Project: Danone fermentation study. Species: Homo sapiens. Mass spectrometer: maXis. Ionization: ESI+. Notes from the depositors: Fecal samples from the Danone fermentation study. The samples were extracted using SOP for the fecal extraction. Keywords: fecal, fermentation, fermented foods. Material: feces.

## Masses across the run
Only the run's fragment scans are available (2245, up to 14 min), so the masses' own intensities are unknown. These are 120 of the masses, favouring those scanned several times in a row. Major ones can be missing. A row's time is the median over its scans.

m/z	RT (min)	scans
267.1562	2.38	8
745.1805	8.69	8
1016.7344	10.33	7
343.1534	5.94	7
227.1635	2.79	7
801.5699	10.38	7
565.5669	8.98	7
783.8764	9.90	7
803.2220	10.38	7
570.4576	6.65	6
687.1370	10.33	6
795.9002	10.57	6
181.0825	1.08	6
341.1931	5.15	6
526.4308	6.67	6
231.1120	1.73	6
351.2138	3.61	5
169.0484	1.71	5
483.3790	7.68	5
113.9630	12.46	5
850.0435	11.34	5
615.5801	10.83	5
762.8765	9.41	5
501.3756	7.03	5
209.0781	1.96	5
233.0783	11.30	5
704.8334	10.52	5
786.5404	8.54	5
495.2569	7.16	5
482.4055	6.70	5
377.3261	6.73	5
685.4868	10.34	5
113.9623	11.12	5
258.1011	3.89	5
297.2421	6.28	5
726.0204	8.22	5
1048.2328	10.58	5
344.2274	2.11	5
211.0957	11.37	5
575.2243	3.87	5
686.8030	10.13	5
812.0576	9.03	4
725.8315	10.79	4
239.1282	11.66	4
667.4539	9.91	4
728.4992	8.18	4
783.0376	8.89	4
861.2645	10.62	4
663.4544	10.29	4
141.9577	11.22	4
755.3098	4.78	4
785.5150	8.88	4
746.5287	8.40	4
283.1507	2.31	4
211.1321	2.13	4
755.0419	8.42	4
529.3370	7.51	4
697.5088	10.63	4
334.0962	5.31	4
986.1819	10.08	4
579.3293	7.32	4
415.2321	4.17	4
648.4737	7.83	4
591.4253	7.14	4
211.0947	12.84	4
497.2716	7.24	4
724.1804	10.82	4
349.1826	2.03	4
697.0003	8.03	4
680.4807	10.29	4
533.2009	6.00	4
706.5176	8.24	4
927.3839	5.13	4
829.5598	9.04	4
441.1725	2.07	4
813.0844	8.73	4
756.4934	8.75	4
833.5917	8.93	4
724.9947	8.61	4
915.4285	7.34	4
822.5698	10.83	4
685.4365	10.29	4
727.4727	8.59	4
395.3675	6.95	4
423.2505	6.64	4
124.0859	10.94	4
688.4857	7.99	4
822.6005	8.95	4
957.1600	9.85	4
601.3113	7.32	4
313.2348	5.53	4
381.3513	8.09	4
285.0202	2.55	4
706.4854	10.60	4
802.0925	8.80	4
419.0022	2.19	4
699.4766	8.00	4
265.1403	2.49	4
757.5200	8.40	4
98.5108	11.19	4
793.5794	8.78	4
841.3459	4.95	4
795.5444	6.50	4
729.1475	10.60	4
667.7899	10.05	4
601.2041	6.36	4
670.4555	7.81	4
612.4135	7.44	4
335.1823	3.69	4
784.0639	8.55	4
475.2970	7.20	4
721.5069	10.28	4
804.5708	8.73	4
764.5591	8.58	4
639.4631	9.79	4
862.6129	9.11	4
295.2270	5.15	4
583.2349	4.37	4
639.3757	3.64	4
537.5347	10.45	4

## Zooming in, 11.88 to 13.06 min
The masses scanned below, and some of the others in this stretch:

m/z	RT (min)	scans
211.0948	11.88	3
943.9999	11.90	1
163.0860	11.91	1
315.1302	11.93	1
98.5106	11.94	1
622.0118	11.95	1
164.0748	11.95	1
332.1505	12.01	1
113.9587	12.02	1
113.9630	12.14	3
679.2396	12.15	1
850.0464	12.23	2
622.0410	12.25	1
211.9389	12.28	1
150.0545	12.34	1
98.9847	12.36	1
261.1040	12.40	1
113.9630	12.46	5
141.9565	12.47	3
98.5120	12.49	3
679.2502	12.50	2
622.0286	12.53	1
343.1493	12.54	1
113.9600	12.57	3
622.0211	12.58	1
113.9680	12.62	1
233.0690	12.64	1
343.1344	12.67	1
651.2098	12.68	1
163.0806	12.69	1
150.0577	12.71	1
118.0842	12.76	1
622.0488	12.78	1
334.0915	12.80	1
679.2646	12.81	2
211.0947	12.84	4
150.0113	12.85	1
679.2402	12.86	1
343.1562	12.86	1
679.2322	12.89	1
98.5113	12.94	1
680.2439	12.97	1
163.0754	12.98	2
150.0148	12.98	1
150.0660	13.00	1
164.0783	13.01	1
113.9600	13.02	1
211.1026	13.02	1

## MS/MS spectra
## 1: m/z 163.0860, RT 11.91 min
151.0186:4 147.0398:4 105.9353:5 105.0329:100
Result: Likely formula C9H10N2O ([M+H]+, ion C9H11N2O+). (p = 0.79).
Assigned peaks:
105.0329: C7H5O+

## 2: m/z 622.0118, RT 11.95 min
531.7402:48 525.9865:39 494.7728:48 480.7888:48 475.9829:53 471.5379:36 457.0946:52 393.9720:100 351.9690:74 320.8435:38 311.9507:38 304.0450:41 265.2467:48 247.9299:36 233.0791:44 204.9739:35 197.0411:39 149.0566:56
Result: Reads as inorganic or metal-containing ion. (p = 0.65)

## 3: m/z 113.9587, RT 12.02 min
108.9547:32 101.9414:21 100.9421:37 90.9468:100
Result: Reads as inorganic or metal-containing ion. (p = 0.80)

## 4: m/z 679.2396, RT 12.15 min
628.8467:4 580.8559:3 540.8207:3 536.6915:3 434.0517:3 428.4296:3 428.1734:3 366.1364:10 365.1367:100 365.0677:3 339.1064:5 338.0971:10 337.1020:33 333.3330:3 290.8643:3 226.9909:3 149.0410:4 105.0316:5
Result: Tentative composition C35H35N8O5S+. This scan alone may not settle the call. (p = 0.70).
Possible structures for C35H34N8O5S [M+H]+ (probability):
[C-]#[N+]C(=Cc1cc2c(s1)-c1ccc(N(C)CCOC(=O)NCc3ccc(COc4nc(N)nc5nc[nH]c45)cc3)cc1C2(C)C)C(=O)OC: 19%
COC(=O)C(C#N)=Cc1cc2c(s1)-c1ccc(N(C)CCOC(=O)NCc3ccc(COc4nc(N)nc5nc[nH]c45)cc3)cc1C2(C)C: 11%
none of these: 70%

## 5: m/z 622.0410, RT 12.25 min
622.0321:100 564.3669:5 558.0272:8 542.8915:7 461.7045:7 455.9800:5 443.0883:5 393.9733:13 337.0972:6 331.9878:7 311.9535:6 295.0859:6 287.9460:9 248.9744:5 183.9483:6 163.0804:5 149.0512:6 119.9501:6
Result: Reads as inorganic or metal-containing ion. (p = 0.65)

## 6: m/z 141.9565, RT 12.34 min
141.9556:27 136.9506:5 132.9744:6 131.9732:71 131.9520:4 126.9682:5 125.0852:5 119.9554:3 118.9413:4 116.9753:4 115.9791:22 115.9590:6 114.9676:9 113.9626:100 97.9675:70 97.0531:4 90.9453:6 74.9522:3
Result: Reads as inorganic or metal-containing ion. (p = 0.80)

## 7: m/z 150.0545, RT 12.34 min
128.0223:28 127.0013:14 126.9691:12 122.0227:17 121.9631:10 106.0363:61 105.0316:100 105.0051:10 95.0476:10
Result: Tentative composition C8H8NO2+. This scan alone may not settle the call.

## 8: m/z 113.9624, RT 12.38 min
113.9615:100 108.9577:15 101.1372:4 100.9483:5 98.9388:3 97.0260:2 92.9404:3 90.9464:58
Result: Reads as inorganic or metal-containing ion. (p = 0.80)

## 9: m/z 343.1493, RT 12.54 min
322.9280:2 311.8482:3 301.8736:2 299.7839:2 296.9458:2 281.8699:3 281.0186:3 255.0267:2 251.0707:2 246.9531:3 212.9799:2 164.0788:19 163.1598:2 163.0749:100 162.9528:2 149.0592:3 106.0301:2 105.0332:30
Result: Tentative formulas, best first: C15H23N2O7+, score 0.14.

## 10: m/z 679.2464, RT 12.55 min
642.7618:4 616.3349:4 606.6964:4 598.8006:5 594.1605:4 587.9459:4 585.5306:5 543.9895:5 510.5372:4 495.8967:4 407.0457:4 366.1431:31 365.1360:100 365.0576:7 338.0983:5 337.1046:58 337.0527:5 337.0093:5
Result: Tentative composition C35H35N8O5S+. This scan alone may not settle the call. (p = 0.73).
Possible structures for C35H34N8O5S [M+H]+ (probability):
[C-]#[N+]C(=Cc1cc2c(s1)-c1ccc(N(C)CCOC(=O)NCc3ccc(COc4nc(N)nc5nc[nH]c45)cc3)cc1C2(C)C)C(=O)OC: 21%
COC(=O)C(C#N)=Cc1cc2c(s1)-c1ccc(N(C)CCOC(=O)NCc3ccc(COc4nc(N)nc5nc[nH]c45)cc3)cc1C2(C)C: 10%
none of these: 69%

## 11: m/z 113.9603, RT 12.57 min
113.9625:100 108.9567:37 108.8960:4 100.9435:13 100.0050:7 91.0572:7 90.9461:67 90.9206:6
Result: Reads as inorganic or metal-containing ion. (p = 0.80)

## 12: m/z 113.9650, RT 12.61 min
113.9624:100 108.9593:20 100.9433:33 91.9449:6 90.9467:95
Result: Likely iron adduct ion: FeC2H4NO+. (p = 0.96)

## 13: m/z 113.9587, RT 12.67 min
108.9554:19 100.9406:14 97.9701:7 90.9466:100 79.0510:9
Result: Reads as inorganic or metal-containing ion. (p = 0.80)

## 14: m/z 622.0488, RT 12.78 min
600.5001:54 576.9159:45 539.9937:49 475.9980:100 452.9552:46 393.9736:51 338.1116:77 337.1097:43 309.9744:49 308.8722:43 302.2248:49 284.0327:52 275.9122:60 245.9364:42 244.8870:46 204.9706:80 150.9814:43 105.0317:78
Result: Reads as inorganic or metal-containing ion. (p = 0.65)

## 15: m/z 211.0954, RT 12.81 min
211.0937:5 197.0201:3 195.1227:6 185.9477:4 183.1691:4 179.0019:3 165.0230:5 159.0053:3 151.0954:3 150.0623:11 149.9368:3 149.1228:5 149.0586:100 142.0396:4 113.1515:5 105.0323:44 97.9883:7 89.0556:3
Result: [M+H]+ of C11H14O4, probably 2-(2-Hydroxyethoxy)ethyl benzoate, O=C(OCCOCCO)c1ccccc1. (p = 0.77). Likely class: Benzene and substituted derivatives. This scan alone may not settle the call.
Assigned peaks:
149.0586: C9H9O2+
211.0937: C11H15O4+ precursor
Possible structures for C11H14O4 [M+H]+ (probability):
2-(2-Hydroxyethoxy)ethyl benzoate, O=C(OCCOCCO)c1ccccc1: 77%
none of these: 23%

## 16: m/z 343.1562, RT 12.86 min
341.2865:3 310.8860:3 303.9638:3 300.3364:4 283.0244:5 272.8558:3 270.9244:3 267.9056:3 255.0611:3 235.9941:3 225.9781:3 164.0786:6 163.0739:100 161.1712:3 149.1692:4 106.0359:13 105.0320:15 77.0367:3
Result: Tentative composition C20H23O5+. This scan alone may not settle the call.

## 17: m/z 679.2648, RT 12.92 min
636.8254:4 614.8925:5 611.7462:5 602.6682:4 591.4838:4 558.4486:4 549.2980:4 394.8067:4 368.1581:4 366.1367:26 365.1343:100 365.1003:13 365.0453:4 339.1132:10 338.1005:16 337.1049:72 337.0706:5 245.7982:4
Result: Tentative formulas, best first: C39H39N2O9+, score 0.08.

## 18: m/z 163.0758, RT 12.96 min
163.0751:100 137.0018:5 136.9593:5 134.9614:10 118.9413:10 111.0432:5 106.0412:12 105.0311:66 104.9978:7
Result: Tentative composition C10H11O2+.

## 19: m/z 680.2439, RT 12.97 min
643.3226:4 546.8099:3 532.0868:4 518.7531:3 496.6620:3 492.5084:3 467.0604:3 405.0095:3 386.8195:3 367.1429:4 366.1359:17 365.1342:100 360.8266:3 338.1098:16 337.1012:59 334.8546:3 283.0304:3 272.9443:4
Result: Tentative composition C35H35N8O5S+. The selected precursor is its M+1 isotope peak. (p = 0.57)

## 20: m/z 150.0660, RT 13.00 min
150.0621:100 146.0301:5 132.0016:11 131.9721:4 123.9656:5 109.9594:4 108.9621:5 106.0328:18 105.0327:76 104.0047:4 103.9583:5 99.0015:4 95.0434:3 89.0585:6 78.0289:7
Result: Ion formula C7H8N3O+; adduct and structure open. This scan alone may not settle the call.

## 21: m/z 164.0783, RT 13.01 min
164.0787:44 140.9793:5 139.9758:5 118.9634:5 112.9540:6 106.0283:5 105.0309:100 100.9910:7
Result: Tentative composition C10H11O2+. The selected precursor is its M+1 isotope peak.

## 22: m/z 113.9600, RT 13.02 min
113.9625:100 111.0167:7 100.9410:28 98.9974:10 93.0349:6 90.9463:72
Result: Reads as inorganic or metal-containing ion. This scan alone may not settle the call. (p = 0.77)

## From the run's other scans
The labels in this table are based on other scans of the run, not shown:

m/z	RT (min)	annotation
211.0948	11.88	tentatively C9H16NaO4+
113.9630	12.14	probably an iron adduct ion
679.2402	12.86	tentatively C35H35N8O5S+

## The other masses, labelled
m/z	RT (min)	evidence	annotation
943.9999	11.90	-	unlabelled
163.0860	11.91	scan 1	probably C9H10N2O [M+H]+
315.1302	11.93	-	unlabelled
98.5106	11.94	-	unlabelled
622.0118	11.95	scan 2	probably an inorganic or metal-containing ion
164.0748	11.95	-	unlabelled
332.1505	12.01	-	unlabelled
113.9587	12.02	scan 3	probably an inorganic or metal-containing ion
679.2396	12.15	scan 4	tentatively C35H35N8O5S+
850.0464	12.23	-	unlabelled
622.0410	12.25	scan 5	probably an inorganic or metal-containing ion
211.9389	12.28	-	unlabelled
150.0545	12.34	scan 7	tentatively C8H8NO2+
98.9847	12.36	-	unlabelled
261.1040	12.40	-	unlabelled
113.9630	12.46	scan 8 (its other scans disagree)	probably an inorganic or metal-containing ion
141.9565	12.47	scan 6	probably an inorganic or metal-containing ion
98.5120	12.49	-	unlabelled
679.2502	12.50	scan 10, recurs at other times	tentatively C35H35N8O5S+ (perhaps background, or a peak's tail)
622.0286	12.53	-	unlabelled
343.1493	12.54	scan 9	unlabelled
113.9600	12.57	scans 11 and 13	probably an inorganic or metal-containing ion
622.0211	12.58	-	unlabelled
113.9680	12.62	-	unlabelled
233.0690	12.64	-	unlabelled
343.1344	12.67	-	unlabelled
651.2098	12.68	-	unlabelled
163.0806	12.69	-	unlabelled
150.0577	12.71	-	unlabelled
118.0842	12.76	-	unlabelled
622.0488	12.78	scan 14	probably an inorganic or metal-containing ion
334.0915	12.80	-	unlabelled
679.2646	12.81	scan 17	unlabelled
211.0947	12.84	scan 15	likely 2-(2-Hydroxyethoxy)ethyl benzoate, C11H14O4 [M+H]+, usually a lab contaminant
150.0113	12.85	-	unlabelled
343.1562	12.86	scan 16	tentatively C20H23O5+
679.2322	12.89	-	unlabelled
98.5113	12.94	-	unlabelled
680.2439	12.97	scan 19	perhaps an isotope peak of C35H35N8O5S+
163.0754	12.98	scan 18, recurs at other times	tentatively C10H11O2+ (perhaps background, or a peak's tail)
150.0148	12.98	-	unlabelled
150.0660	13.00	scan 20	probably C7H8N3O+
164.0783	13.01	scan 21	perhaps an isotope peak of C10H11O2+
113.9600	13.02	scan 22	probably an inorganic or metal-containing ion
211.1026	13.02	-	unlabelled